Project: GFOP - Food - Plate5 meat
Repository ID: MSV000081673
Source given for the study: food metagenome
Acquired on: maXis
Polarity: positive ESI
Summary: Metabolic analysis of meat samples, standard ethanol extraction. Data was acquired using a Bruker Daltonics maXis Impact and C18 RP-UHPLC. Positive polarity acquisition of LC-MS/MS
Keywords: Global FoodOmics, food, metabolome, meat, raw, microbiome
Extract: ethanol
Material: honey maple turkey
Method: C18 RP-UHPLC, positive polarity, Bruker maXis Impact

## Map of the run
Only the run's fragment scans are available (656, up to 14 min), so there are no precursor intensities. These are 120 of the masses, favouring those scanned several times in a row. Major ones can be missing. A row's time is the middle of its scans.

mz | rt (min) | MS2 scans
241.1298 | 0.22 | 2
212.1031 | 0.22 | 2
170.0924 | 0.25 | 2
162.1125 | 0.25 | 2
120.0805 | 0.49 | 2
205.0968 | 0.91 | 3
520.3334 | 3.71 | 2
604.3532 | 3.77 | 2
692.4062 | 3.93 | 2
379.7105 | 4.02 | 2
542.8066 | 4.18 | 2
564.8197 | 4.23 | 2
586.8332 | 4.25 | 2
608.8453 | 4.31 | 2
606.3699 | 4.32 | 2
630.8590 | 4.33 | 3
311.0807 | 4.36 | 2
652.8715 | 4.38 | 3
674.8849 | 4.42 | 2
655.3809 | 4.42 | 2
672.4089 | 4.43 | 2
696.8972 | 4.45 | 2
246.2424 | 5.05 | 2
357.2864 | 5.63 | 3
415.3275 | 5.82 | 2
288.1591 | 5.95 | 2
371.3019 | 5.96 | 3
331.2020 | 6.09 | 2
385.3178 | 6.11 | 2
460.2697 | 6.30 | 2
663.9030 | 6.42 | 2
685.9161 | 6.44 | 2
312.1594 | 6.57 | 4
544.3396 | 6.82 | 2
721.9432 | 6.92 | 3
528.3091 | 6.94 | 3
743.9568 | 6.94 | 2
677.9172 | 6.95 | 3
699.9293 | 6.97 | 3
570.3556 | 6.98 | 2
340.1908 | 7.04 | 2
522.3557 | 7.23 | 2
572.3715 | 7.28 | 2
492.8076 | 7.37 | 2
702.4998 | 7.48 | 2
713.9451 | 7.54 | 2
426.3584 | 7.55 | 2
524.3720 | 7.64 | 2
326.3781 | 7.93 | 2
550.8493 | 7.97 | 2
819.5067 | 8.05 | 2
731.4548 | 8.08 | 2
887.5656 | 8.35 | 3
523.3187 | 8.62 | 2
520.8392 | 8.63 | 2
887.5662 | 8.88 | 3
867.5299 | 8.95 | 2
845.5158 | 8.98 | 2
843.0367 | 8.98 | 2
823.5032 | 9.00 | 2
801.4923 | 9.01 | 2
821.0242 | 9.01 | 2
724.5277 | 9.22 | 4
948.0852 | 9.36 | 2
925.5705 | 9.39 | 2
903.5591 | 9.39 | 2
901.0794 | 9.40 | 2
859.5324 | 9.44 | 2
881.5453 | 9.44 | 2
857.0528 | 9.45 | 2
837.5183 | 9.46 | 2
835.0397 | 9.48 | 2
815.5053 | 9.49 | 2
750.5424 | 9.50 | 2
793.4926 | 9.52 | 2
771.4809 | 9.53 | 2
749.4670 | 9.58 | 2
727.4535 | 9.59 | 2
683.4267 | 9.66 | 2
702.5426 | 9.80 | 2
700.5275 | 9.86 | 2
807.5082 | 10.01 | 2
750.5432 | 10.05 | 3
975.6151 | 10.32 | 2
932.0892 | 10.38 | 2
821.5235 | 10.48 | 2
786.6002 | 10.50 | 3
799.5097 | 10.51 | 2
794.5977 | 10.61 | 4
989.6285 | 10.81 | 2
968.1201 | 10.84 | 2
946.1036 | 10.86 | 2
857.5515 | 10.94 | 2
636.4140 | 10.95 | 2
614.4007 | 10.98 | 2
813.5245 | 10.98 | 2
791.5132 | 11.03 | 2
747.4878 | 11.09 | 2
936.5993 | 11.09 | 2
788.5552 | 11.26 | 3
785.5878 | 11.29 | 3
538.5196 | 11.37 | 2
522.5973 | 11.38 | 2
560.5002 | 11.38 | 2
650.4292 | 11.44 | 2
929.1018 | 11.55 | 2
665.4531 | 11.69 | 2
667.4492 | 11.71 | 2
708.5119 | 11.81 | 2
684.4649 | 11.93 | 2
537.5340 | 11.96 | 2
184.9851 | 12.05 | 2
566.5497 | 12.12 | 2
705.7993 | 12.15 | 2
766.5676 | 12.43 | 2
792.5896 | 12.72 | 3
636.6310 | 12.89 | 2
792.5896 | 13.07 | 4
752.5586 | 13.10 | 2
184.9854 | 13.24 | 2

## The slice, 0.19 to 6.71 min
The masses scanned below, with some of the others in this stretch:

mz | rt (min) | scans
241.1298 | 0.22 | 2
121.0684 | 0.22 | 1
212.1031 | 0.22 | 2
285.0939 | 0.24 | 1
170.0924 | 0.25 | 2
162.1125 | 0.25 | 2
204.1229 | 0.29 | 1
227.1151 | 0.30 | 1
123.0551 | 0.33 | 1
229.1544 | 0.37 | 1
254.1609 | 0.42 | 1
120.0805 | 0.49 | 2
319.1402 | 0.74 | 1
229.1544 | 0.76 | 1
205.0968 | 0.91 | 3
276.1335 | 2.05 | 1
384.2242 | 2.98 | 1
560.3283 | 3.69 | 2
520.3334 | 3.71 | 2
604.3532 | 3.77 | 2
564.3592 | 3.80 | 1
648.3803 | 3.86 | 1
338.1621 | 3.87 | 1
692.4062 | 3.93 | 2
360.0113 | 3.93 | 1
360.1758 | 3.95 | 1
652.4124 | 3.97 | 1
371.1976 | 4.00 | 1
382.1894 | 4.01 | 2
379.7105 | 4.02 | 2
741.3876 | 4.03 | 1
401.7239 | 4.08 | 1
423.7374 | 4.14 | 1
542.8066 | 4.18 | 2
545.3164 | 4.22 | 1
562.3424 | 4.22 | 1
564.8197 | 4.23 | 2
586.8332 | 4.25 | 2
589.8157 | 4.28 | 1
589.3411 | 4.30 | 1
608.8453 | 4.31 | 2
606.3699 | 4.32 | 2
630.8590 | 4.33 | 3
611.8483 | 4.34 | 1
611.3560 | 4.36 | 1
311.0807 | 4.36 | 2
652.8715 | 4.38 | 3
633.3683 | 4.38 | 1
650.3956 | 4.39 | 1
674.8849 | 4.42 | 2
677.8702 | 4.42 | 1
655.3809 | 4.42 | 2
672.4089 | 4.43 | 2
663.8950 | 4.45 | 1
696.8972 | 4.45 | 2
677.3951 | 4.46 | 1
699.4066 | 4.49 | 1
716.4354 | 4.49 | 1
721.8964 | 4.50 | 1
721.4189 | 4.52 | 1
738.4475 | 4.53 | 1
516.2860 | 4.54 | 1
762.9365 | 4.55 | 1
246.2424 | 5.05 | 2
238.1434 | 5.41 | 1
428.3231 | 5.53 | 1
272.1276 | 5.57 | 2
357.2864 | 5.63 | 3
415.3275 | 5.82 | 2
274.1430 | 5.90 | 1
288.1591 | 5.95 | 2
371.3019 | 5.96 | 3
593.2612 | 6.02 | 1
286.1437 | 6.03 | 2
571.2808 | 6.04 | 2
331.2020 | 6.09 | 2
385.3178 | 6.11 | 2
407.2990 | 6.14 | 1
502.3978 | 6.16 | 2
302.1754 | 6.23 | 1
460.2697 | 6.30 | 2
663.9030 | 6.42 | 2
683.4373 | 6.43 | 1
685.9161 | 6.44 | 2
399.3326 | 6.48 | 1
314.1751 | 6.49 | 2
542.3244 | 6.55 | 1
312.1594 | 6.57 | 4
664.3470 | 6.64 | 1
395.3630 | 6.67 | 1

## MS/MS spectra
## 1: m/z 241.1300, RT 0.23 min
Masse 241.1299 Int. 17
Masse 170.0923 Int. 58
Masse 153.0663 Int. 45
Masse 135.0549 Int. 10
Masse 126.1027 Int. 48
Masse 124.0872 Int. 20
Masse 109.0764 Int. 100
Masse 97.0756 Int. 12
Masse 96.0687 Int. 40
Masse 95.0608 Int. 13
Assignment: Level 2: Anserine | C10H16N4O3 | [M+H]+ | C(c1cncn1C)C(N=C(O)CCN)C(=O)O. Compound class: Organic acids and derivatives / Peptidomimetics.
Peak assignments:
  95.0608 C5H7N2+ from *Cc1cncn1C
  97.0756 C5H9N2+ from *Cc1cncn1C
  109.0764 C6H9N2+
  124.0872 C6H10N3+
  126.1027 C6H12N3+
  135.0549 C7H7N2O+
  153.0663 C7H9N2O2+ from *C(Cc1cncn1C)C(=O)O
  170.0923 C7H12N3O2+
  241.1299 precursor

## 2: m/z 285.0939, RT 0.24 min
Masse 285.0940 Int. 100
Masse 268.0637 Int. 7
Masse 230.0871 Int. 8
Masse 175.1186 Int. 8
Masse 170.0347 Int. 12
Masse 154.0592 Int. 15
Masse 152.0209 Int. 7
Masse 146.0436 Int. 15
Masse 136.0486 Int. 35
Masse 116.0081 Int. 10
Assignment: Appears at about the same time as scan 1, and the two masses fit one molecule, C10H16N4O3, as [M+H]+ there and [M+2Na-H]+ here. From this scan alone: Unassigned.

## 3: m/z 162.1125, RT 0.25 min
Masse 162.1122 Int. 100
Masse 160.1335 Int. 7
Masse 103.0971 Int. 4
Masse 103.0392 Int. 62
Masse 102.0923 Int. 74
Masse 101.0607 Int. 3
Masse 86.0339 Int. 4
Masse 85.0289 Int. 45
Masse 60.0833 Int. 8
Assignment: [M+H]+ of Carnitine (C7H15NO3); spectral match. C[N+](C)(C)CC(O)CC(=O)[O-]. Belongs to Organic nitrogen compounds > Organonitrogen compounds.
Peak assignments:
  85.0289 C4H5O2+ acylcarnitine marker
  103.0392 C4H7O3+
  162.1122 precursor

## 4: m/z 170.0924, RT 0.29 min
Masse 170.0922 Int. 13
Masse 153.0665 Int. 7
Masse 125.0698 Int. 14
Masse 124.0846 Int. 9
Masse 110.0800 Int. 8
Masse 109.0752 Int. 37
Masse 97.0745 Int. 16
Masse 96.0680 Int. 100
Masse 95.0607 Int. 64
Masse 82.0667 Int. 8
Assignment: Neutral formula C7H11N3O2 ([M+H]+); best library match 3-methylhistidine, SMILES Cn1cncc1CC(N)C(=O)O. Regioisomers cannot be ruled out by MS2. Class: Carboxylic acids and derivatives.
Peak assignments:
  95.0607 C5H7N2+ from *Cc1cncn1C
  109.0752 C6H9N2+
  125.0698 C6H9N2O+
  153.0665 C7H9N2O2+
  170.0922 precursor

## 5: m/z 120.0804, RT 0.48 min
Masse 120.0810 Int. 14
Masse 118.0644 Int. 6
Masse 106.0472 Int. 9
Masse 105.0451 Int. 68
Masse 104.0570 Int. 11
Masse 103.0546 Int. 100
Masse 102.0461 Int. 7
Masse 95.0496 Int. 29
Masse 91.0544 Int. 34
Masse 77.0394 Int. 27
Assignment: Composition C8H10N+; not identified further. May be an in-source fragment. (p = 1.00).
Peak assignments:
  77.0394 C6H5+
  91.0544 C7H7+
  103.0546 C8H7+
  120.0810 precursor

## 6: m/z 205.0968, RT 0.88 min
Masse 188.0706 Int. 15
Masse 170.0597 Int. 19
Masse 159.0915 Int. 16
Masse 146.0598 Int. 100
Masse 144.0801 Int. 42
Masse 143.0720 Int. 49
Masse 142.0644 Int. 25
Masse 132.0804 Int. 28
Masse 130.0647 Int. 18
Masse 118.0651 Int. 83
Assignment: Level 2: Tryptophan | C11H12N2O2 | [M+H]+ | c1ccc2c(CC(N)C(=O)O)c[nH]c2c1 Regioisomers cannot be ruled out by MS2. Belongs to Organoheterocyclic compounds / Indoles and derivatives.
Peak assignments:
  118.0651 C8H8N+ from *c1c[nH]c2ccccc12
  130.0647 C9H8N+ indolylmethyl (quinolinium)
  132.0804 C9H10N+ from *Cc1c[nH]c2ccccc12
  142.0644 C10H8N+
  143.0720 C10H9N+•
  144.0801 C10H10N+
  146.0598 C9H8NO+
  159.0915 C10H11N2+ tryptophan immonium
  170.0597 C11H8NO+
  188.0706 C11H10NO2+

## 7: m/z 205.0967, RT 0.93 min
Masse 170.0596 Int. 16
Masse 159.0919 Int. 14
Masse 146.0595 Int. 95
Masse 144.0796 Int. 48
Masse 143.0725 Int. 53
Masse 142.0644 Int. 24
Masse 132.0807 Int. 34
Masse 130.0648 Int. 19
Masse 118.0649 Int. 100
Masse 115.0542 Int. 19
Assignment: [M+H]+ of Tryptophan (C11H12N2O2); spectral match. NC(Cc1c[nH]c2ccccc12)C(=O)O. Class: Organoheterocyclic compounds > Indoles and derivatives.
Peak assignments:
  115.0542 C9H7+
  118.0649 C8H8N+ from *c1c[nH]c2ccccc12
  130.0648 C9H8N+ indolylmethyl (quinolinium)
  132.0807 C9H10N+ from *Cc1c[nH]c2ccccc12
  142.0644 C10H8N+
  143.0725 C10H9N+•
  144.0796 C10H10N+
  146.0595 C9H8NO+
  159.0919 C10H11N2+ tryptophan immonium
  170.0596 C11H8NO+

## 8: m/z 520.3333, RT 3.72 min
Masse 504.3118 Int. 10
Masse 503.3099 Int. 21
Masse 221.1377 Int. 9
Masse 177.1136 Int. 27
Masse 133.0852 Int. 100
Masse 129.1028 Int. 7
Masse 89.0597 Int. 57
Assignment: Composition C22H50NO12+; not identified further. (p = 0.98). Likely class: Organooxygen compounds.
Peak assignments:
  89.0597 C4H9O2+
  133.0852 C6H13O3+
  177.1136 C11H15NO+•
  221.1377 C10H21O5+

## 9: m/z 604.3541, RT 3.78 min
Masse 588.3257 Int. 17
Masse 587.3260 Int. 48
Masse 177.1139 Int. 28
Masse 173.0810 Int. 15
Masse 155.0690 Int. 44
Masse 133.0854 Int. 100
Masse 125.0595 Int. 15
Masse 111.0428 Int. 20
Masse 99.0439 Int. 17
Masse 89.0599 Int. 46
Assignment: Composition C26H54NO14+; not identified further. (p = 0.98).
Peak assignments:
  89.0599 C4H9O2+
  99.0439 C5H7O2+
  125.0595 C7H9O2+
  133.0854 C6H13O3+
  155.0690 C8H11O3+
  173.0810 C8H13O4+
  177.1139 C11H15NO+•
  587.3260 C26H51O14+
  588.3257 C25H50NO14+

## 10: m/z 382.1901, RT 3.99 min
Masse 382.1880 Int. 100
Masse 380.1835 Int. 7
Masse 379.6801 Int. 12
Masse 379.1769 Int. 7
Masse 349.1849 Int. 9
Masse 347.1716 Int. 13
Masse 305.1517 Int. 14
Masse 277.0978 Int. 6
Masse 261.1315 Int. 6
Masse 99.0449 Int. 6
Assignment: By mass alone: 99.0449 C5H7O2+.

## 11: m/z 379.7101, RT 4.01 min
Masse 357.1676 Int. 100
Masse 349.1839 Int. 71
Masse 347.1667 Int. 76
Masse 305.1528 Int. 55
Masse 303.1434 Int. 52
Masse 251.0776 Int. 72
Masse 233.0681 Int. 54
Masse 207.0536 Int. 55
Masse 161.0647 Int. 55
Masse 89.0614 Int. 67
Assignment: No annotation.

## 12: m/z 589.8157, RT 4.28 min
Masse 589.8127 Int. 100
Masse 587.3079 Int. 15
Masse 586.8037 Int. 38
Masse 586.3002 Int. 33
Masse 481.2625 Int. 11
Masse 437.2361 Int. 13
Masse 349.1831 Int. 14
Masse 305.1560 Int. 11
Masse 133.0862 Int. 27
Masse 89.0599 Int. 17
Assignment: By mass alone: 133.0862 C6H13O3+, 89.0599 C4H9O2+. Often a marker: 133.0862 (polyethylene glycol unit), 89.0599 (polyethylene glycol unit); isomers are possible.

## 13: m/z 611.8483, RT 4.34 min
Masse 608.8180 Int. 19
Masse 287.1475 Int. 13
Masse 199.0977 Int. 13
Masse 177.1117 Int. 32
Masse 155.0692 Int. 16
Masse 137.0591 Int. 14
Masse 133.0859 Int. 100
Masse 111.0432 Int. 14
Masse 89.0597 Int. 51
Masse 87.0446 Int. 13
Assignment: By mass alone: 89.0597 C4H9O2+, 87.0446 C4H7O2+. Often a marker: 89.0597 (polyethylene glycol unit); isomers are possible.

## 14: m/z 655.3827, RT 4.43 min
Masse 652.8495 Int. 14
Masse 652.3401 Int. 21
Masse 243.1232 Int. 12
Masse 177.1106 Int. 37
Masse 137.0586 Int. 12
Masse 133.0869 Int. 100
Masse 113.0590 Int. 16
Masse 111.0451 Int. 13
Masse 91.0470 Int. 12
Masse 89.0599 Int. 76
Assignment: By mass alone: 89.0599 C4H9O2+. Often a marker: 89.0599 (polyethylene glycol unit); isomers are possible.

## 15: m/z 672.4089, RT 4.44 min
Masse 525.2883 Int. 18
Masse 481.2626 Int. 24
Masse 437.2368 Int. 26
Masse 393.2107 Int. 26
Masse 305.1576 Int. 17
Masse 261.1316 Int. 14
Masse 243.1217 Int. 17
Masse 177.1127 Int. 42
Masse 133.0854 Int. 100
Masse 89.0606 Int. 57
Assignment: By mass alone: 89.0606 C4H9O2+. Often a marker: 89.0606 (polyethylene glycol unit); isomers are possible.

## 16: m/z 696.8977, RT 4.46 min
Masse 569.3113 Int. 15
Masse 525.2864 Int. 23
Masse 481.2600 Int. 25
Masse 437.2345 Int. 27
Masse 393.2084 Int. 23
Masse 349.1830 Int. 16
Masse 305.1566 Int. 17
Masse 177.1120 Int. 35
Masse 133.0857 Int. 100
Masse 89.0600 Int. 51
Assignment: By mass alone: 89.0600 C4H9O2+. Often a marker: 89.0600 (polyethylene glycol unit); isomers are possible.

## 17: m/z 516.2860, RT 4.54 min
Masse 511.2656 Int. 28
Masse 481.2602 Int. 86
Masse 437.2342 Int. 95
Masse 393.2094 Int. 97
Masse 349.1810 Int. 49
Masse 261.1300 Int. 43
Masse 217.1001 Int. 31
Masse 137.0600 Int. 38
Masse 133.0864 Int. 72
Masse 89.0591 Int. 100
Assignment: By mass alone: 133.0864 C6H13O3+, 89.0591 C4H9O2+. Often a marker: 133.0864 (polyethylene glycol unit), 89.0591 (polyethylene glycol unit); isomers are possible.

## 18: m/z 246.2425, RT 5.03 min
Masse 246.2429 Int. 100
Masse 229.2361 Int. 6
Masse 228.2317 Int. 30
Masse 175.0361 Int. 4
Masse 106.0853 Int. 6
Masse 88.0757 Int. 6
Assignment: Composition C14H32NO2+; not identified further. (p = 1.00). Likely class: Fatty Acyls.
Peak assignments:
  228.2317 C14H30NO+
  246.2429 precursor

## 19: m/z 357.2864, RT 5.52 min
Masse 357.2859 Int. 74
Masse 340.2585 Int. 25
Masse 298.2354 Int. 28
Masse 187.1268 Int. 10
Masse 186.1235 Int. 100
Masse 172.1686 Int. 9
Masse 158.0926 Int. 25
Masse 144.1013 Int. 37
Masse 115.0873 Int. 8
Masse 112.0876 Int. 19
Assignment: [M+H]+ of C18H36N4O3, probably CCCCCCCCCC(=O)NC(CCCN=C(N)N)C(=O)OCC. (p = 0.78). Likely class: Carboxylic acids and derivatives.
Peak assignments:
  112.0876 C5H10N3+
  115.0873 C5H11N2O+
  144.1013 C7H14NO2+
  158.0926 C6H12N3O2+
  172.1686 C10H22NO+ from *NC(=O)CCCCCCCCC
  186.1235 C8H16N3O2+ from *C(CCCN=C(N)N)C(=O)OCC
  340.2585 C18H34N3O3+
  357.2859 precursor
Structure candidates for C18H36N4O3 [M+H]+, most likely first:
  0.78 CCCCCCCCCC(=O)NC(CCCN=C(N)N)C(=O)OCC
  0.22 something else

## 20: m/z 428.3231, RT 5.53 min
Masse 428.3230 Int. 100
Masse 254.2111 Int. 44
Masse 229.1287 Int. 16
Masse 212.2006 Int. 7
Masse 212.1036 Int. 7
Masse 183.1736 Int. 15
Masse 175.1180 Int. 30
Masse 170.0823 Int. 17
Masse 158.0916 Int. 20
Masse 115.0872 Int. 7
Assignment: By mass alone: 158.0916 C6H12N3O2+, 115.0872 C5H11N2O+. Formula candidates: C21H42N5O4+, score 0.09.

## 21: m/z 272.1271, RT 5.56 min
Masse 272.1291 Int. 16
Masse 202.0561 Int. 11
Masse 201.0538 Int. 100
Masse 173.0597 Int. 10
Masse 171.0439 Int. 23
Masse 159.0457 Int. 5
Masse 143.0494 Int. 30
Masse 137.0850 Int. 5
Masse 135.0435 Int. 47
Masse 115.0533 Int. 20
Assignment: Putatively Piperyline (C16H17NO3, [M+H]+): O=C(C=CC=Cc1ccc2c(c1)OCO2)N1CCCC1. Compound class: Organoheterocyclic compounds / Benzodioxoles.
Peak assignments:
  115.0533 C9H7+
  135.0435 C8H7O2+
  143.0494 C10H7O+
  171.0439 C11H7O2+
  173.0597 C11H9O2+ from *C=CC=Cc1ccc2c(c1)OCO2
  201.0538 C12H9O3+ from *C(=O)C=CC=Cc1ccc2c(c1)OCO2
  272.1291 precursor

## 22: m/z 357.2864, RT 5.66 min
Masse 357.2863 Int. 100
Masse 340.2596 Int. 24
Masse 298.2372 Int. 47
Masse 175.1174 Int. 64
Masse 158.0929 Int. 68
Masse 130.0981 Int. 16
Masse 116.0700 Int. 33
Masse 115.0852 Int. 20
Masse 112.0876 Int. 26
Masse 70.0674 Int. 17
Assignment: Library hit: Arg-C12:0; C18H36N4O3; [M+H]+; CCCCCCCCCCCC(=O)NC(CCCN=C(N)N)C(=O)O. Branching and double-bond position are not determined by this spectrum. (Organic acids and derivatives / Carboxylic acids and derivatives).
Peak assignments:
  112.0876 C5H10N3+
  116.0700 C5H10NO2+
  130.0981 C5H12N3O+
  158.0929 C6H12N3O2+
  298.2372 C17H32NO3+
  340.2596 C18H34N3O3+
  357.2863 precursor

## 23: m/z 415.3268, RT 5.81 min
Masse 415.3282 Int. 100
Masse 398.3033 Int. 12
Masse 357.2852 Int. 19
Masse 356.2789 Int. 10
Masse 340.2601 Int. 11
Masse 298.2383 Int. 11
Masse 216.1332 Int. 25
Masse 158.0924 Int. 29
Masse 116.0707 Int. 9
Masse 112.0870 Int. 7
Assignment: C21H43N4O4+; most likely C21H42N4O4 as [M+H]+. No structure assigned. (p = 0.97). Likely class: Carboxylic acids and derivatives.
Peak assignments:
  112.0870 C5H10N3+
  116.0707 C5H10NO2+
  158.0924 C6H12N3O2+
  216.1332 C9H18N3O3+
  298.2383 C17H32NO3+
  340.2601 C18H34N3O3+
  356.2789 C20H38NO4+
  357.2852 C18H37N4O3+
  398.3033 C21H40N3O4+
  415.3282 precursor

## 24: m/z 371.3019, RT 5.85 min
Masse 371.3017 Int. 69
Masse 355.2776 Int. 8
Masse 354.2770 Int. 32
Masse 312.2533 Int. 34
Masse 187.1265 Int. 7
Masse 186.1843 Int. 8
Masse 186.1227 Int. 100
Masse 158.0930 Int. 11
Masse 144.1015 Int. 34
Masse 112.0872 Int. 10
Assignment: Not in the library, but it fragments like Arg-C11:0 (CCCCCCCCCCC(=O)NC(CCCN=C(N)N)C(=O)O) offset by +28.0313 = +C2H4. That gives C19H38N4O3 ([M+H]+). Most simply C2H4 more (chain two carbons longer, or two methyls), position undetermined. The scaffold is a hypothesis.
Peak assignments:
  112.0872 C5H10N3+
  144.1015 C7H14NO2+
  158.0930 C6H12N3O2+
  186.1227 C8H16N3O2+
  186.1843 C11H24NO+
  312.2533 C18H34NO3+
  354.2770 C19H36N3O3+
  371.3017 precursor

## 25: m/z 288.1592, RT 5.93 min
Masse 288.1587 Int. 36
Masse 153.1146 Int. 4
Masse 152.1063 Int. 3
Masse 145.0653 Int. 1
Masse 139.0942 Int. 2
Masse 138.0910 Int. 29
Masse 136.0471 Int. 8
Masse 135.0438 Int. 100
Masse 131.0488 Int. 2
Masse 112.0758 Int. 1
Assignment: Piperanine, C17H21NO3, [M+H]+, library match (level 2). SMILES O=C(C=CCCc1ccc2c(c1)OCO2)N1CCCCC1. Class: Benzodioxoles.
Peak assignments:
  131.0488 C9H7O+
  135.0438 C8H7O2+ methylenedioxybenzyl or methoxybenzoyl
  138.0910 C8H12NO+ from *C=CC(=O)N1CCCCC1
  152.1063 C9H14NO+ from *CC=CC(=O)N1CCCCC1
  288.1587 precursor

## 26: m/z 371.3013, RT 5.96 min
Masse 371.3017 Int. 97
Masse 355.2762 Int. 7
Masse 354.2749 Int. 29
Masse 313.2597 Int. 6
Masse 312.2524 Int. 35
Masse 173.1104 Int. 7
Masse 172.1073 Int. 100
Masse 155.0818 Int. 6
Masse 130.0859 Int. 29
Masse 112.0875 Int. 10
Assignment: [M+H]+ of C19H38N4O3; probably CCCCCCCCCCCC(=O)NC(CCCN=C(N)N)C(=O)OC or a near isomer. (p = 0.74). Likely class: Carboxylic acids and derivatives.
Peak assignments:
  112.0875 C5H10N3+
  130.0859 C6H12NO2+
  155.0818 C7H11N2O2+
  172.1073 C7H14N3O2+
  312.2524 C18H34NO3+
  313.2597 C16H33N4O2+
  354.2749 C19H36N3O3+
  371.3017 precursor

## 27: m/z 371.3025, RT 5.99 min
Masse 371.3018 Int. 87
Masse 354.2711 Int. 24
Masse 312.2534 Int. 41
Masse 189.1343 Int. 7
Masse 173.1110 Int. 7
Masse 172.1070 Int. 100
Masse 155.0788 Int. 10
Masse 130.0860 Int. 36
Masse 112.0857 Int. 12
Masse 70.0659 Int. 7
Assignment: [M+H]+ of C19H38N4O3; probably CCCCCCCCCCCC(=O)NC(CCCN=C(N)N)C(=O)OC or a near isomer. (p = 0.74). Likely class: Carboxylic acids and derivatives.
Peak assignments:
  70.0659 C4H8N+
  130.0860 C6H12NO2+
  172.1070 C7H14N3O2+
  189.1343 C7H17N4O2+
  312.2534 C18H34NO3+
  371.3018 precursor

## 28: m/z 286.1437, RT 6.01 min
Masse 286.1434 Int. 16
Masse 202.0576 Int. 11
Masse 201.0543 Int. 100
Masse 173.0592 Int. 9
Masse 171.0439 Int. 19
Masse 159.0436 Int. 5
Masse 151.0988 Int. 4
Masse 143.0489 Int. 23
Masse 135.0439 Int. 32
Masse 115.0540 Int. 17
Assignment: [M+H]+ of Piperine (C17H19NO3); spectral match. O=C(C=CC=Cc1ccc2c(c1)OCO2)N1CCCCC1. Class: Alkaloids and derivatives.
Peak assignments:
  115.0540 C9H7+
  135.0439 C8H7O2+
  143.0489 C10H7O+
  159.0436 C10H7O2+
  171.0439 C11H7O2+
  173.0592 C11H9O2+ from *C=CC=Cc1ccc2c(c1)OCO2
  201.0543 C12H9O3+ from *C(=O)C=CC=Cc1ccc2c(c1)OCO2
  286.1434 precursor

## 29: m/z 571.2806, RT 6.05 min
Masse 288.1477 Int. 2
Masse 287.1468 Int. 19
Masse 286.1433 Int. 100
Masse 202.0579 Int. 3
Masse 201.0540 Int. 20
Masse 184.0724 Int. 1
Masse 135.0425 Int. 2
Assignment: Appears at about the same time as scan 28, and together they fit one molecule, C17H19NO3, as [M+H]+ there and [2M+H]+ here. The ion is then C34H39N2O6+.
Peak assignments:
  201.0540 C12H9O3+
  286.1433 C17H20NO3+

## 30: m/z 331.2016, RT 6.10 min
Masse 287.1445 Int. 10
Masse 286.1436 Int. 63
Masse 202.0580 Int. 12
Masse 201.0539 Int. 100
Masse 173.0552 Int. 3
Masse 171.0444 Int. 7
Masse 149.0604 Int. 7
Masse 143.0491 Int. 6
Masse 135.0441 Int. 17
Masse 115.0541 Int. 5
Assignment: C19H27N2O3+; most likely C19H26N2O3 as [M+H]+. No structure assigned. (p = 0.99). Likely class: Benzodioxoles.
Peak assignments:
  115.0541 C9H7+
  135.0441 C8H7O2+
  143.0491 C10H7O+
  149.0604 C9H9O2+
  171.0444 C11H7O2+
  201.0539 C12H9O3+
  286.1436 C17H20NO3+

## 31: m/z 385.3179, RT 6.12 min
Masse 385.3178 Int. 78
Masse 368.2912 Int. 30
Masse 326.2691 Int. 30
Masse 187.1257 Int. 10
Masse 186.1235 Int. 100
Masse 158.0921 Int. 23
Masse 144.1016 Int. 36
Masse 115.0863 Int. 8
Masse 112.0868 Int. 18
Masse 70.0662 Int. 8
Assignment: Composition C20H41N4O3+; not identified further. (p = 1.00). Likely class: Carboxylic acids and derivatives.
Peak assignments:
  112.0868 C5H10N3+
  115.0863 C5H11N2O+
  144.1016 C7H14NO2+
  158.0921 C6H12N3O2+
  186.1235 C8H16N3O2+
  326.2691 C19H36NO3+
  368.2912 C20H38N3O3+
  385.3178 precursor

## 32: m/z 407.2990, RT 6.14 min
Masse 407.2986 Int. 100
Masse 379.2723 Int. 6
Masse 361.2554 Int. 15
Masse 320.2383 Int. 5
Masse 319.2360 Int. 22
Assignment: [M+Na]+ of C20H40N4O3; probably Ethyl lauroyl arginate, CCCCCCCCCCCC(=O)NC(CCCN=C(N)N)C(=O)OCC or a near isomer. (p = 0.74). Likely class: Carboxylic acids and derivatives. Another ion of the same compound would help confirm this.
Peak assignments:
  361.2554 C18H34N4NaO2+
  407.2986 precursor

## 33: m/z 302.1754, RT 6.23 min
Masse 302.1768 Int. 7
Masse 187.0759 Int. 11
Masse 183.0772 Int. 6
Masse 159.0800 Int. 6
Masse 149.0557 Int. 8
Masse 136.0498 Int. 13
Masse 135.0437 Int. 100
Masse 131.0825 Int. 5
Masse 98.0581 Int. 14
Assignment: Composition C18H24NO3+; not identified further. (p = 0.91).
Peak assignments:
  135.0437 C8H7O2+
  159.0800 C11H11O+
  187.0759 C12H11O2+
  302.1768 precursor

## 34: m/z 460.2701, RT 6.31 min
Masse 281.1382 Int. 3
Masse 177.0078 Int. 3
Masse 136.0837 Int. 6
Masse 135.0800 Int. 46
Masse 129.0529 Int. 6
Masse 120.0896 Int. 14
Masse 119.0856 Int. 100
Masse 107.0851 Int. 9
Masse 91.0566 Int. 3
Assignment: By mass alone: 119.0856 C9H11+, 107.0851 C8H11+.

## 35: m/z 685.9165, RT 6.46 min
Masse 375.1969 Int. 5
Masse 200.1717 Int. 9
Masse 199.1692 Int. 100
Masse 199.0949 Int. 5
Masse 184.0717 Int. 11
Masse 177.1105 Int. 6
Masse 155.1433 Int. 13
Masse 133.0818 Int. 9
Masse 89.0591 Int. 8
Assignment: By mass alone: 155.1433 C10H19O+, 89.0591 C4H9O2+.

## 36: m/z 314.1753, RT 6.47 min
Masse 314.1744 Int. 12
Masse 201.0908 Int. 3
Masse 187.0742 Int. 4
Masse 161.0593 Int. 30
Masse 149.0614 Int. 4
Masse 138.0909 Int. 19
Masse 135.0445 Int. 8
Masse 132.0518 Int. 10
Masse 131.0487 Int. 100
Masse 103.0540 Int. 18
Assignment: Composition C19H24NO3+; not identified further. (p = 1.00). Likely class: Benzodioxoles.
Peak assignments:
  103.0540 C8H7+
  131.0487 C9H7O+
  135.0445 C8H7O2+
  138.0909 C8H12NO+
  161.0593 C10H9O2+
  314.1744 precursor

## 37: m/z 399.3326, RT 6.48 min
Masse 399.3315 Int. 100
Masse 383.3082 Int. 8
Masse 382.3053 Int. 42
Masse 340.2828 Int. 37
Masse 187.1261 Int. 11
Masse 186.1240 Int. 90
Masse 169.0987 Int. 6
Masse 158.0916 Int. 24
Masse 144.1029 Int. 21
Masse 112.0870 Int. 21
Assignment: C21H43N4O3+; most likely C21H42N4O3 as [M+H]+. No structure assigned. (p = 0.90). Likely class: Carboxylic acids and derivatives.
Peak assignments:
  112.0870 C5H10N3+
  158.0916 C6H12N3O2+
  186.1240 C8H16N3O2+
  382.3053 C21H40N3O3+
  399.3315 precursor
Structure candidates for C21H42N4O3 [M+H]+, most likely first:
  0.19 CCCCCCCCCCCCC(=O)NC(CCCN=C(N)N)C(=O)OCC (in silico)
  0.81 something else

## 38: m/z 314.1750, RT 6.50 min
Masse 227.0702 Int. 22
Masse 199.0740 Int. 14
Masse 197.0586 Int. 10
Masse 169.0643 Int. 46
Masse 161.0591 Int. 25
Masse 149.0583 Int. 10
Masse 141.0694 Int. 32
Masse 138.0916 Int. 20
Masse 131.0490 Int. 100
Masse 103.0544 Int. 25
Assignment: Composition C19H24NO3+; not identified further. (p = 1.00). Likely class: Benzodioxoles.
Peak assignments:
  103.0544 C8H7+
  131.0490 C9H7O+
  138.0916 C8H12NO+
  141.0694 C11H9+
  161.0591 C10H9O2+
  169.0643 C12H9O+
  197.0586 C13H9O2+
  199.0740 C13H11O2+
  227.0702 C14H11O3+

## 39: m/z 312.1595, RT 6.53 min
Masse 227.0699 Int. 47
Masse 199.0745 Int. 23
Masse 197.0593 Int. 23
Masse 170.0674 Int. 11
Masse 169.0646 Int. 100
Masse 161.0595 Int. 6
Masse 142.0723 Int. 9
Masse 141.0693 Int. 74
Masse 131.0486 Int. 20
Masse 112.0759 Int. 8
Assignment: Composition C19H22NO3+; not identified further. (p = 1.00). Likely class: Benzodioxoles.
Peak assignments:
  112.0759 C6H10NO+
  131.0486 C9H7O+
  141.0693 C11H9+
  161.0595 C10H9O2+
  169.0646 C12H9O+
  197.0593 C13H9O2+
  199.0745 C13H11O2+
  227.0699 C14H11O3+

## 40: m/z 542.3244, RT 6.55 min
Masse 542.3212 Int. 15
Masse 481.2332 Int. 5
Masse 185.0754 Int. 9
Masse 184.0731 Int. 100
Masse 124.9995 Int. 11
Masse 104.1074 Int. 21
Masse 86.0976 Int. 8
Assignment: [M+H]+ of LPC 20:5, C28H48NO7P (rule-based lipid annotation).
Peak assignments:
  104.1074 C5H14NO+
  124.9995 C2H6O4P+
  184.0731 C5H15NO4P+
  542.3212 precursor

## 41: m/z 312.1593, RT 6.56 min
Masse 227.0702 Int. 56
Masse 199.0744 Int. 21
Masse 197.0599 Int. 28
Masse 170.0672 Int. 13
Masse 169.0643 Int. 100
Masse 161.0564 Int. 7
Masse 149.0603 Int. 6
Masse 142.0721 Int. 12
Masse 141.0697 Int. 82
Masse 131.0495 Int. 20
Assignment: Composition C19H22NO3+; not identified further. (p = 1.00). Likely class: Benzodioxoles.
Peak assignments:
  131.0495 C9H7O+
  141.0697 C11H9+
  149.0603 C9H9O2+
  169.0643 C12H9O+
  197.0599 C13H9O2+
  199.0744 C13H11O2+
  227.0702 C14H11O3+

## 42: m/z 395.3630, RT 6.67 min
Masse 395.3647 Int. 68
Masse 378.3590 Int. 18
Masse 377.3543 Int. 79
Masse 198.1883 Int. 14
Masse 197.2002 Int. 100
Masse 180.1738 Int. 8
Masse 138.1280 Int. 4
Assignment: Ion formula probably C24H47N2O2+. (p = 0.78).
Peak assignments:
  138.1280 C9H16N+
  180.1738 C12H22N+
  197.2002 C12H25N2+
  377.3543 C24H45N2O+
  395.3647 precursor

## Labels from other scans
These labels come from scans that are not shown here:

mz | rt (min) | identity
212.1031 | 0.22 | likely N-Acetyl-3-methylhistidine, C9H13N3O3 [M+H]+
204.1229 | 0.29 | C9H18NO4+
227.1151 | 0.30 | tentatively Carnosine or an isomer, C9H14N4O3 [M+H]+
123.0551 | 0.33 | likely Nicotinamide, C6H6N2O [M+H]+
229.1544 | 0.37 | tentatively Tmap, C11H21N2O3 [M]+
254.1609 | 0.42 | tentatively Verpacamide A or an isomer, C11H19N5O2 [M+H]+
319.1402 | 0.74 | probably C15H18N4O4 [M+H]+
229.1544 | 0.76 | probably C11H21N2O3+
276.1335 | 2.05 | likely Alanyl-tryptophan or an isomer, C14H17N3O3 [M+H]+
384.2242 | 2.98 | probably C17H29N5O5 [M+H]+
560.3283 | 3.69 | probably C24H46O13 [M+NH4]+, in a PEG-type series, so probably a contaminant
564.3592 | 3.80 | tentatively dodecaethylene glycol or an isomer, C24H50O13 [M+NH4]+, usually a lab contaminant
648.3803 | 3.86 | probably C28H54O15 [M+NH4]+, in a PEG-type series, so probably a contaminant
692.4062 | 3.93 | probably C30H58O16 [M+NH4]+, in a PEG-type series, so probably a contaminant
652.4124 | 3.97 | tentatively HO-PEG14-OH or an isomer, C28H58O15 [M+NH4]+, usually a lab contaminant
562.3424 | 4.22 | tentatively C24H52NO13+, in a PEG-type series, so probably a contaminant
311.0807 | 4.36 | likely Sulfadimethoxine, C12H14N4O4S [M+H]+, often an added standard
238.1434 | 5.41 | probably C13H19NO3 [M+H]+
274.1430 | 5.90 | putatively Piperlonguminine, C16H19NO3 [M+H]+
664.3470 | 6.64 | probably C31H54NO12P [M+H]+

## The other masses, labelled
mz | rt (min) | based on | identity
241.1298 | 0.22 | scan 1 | putatively Anserine, C10H16N4O3 [M+H]+
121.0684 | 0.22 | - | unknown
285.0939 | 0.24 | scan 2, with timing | probably [M+2Na-H]+ of the molecule that gives 241.1298 (putatively Anserine)
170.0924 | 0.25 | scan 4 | putatively 3-methylhistidine, C7H11N3O2 [M+H]+
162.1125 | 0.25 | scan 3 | putatively Carnitine, C7H15NO3 [M+H]+
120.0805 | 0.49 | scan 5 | C8H10N+
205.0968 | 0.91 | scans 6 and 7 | putatively Tryptophan, C11H12N2O2 [M+H]+
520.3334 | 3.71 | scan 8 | C22H50NO12+
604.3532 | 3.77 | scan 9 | C26H54NO14+, in a PEG-type series, so probably a contaminant
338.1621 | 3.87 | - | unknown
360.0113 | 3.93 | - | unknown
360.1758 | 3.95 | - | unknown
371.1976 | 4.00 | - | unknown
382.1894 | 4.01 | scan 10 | unknown
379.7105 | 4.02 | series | probably a PEG-type polymer or detergent, one of a series 44.026 Da apart in neutral mass
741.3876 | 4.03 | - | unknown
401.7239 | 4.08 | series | probably a PEG-type polymer or detergent, one of a series 44.026 Da apart in neutral mass
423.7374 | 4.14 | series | probably a PEG-type polymer or detergent, one of a series 44.026 Da apart in neutral mass
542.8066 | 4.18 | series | probably a PEG-type polymer or detergent, one of a series 44.026 Da apart in neutral mass
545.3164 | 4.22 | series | probably a PEG-type polymer or detergent, one of a series 44.026 Da apart in neutral mass
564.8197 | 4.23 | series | probably a PEG-type polymer or detergent, one of a series 44.026 Da apart in neutral mass
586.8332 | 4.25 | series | probably a PEG-type polymer or detergent, one of a series 44.026 Da apart in neutral mass
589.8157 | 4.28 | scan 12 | unknown
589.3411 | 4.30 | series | probably a PEG-type polymer or detergent, one of a series 44.026 Da apart in neutral mass
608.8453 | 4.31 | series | probably a PEG-type polymer or detergent, one of a series 44.026 Da apart in neutral mass
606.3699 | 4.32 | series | probably a PEG-type polymer or detergent, one of a series 44.026 Da apart in neutral mass
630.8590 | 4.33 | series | probably a PEG-type polymer or detergent, one of a series 44.026 Da apart in neutral mass
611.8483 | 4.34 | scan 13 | unknown
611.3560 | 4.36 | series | probably a PEG-type polymer or detergent, one of a series 44.026 Da apart in neutral mass
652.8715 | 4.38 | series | probably a PEG-type polymer or detergent, one of a series 44.026 Da apart in neutral mass
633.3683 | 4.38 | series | probably a PEG-type polymer or detergent, one of a series 44.026 Da apart in neutral mass
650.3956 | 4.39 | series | probably a PEG-type polymer or detergent, one of a series 44.026 Da apart in neutral mass
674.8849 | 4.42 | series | probably a PEG-type polymer or detergent, one of a series 44.026 Da apart in neutral mass
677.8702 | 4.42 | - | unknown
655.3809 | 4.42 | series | probably a PEG-type polymer or detergent, one of a series 44.026 Da apart in neutral mass
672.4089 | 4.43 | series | probably a PEG-type polymer or detergent, one of a series 44.026 Da apart in neutral mass
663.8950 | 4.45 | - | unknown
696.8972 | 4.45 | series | probably a PEG-type polymer or detergent, one of a series 44.026 Da apart in neutral mass
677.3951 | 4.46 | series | probably a PEG-type polymer or detergent, one of a series 44.026 Da apart in neutral mass
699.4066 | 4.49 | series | probably a PEG-type polymer or detergent, one of a series 44.026 Da apart in neutral mass
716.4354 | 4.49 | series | probably a PEG-type polymer or detergent, one of a series 44.026 Da apart in neutral mass
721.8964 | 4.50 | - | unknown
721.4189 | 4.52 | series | probably a PEG-type polymer or detergent, one of a series 44.026 Da apart in neutral mass
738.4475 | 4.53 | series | probably a PEG-type polymer or detergent, one of a series 44.026 Da apart in neutral mass
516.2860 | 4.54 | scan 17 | unknown
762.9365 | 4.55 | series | probably a PEG-type polymer or detergent, one of a series 44.026 Da apart in neutral mass
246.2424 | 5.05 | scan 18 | C14H32NO2+
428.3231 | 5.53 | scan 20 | unknown
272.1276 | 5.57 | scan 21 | putatively Piperyline, C16H17NO3 [M+H]+
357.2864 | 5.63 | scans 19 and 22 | likely CCCCCCCCCC(=O)NC(CCCN=C(N)N)C(=O)OCC, C18H36N4O3 [M+H]+
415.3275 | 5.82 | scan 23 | probably C21H42N4O4 [M+H]+
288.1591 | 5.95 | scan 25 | putatively Piperanine, C17H21NO3 [M+H]+
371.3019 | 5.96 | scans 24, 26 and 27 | likely CCCCCCCCCCCC(=O)NC(CCCN=C(N)N)C(=O)OC or an isomer, C19H38N4O3 [M+H]+
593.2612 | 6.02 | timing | probably [2M+Na]+ of the molecule that gives 286.1437 (putatively Piperine)
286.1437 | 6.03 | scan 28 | putatively Piperine, C17H19NO3 [M+H]+
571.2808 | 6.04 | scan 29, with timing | probably [2M+H]+ of the molecule that gives 286.1437 (putatively Piperine)
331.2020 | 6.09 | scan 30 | probably C19H26N2O3 [M+H]+
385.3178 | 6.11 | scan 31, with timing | probably [M+H]+ of the molecule that gives 407.2990 (likely Ethyl lauroyl arginate or an isomer)
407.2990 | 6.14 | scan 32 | likely Ethyl lauroyl arginate or an isomer, C20H40N4O3 [M+Na]+
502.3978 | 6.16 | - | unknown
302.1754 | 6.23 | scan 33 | C18H24NO3+
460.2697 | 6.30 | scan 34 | unknown
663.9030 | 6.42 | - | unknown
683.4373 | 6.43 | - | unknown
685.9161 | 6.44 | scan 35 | unknown
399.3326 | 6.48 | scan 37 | probably C21H42N4O3 [M+H]+
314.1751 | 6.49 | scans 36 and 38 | C19H24NO3+
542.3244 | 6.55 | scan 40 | LPC 20:5, C28H48NO7P [M+H]+
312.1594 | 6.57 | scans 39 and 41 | C19H22NO3+
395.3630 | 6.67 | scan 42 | tentatively C24H47N2O2+

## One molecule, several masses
- At 0.22 min, 2 masses probably come from one molecule, putatively Anserine (C10H16N4O3): 241.1298 [M+H]+ and 285.0939 [M+2Na-H]+.
- At 6.03 min, 3 masses probably come from one molecule, putatively Piperine (C17H19NO3): 286.1437 [M+H]+, 571.2808 [2M+H]+ and 593.2612 [2M+Na]+.
- At 6.14 min, 2 masses probably come from one molecule, likely Ethyl lauroyl arginate or an isomer (C20H40N4O3): 407.2990 [M+Na]+ and 385.3178 [M+H]+.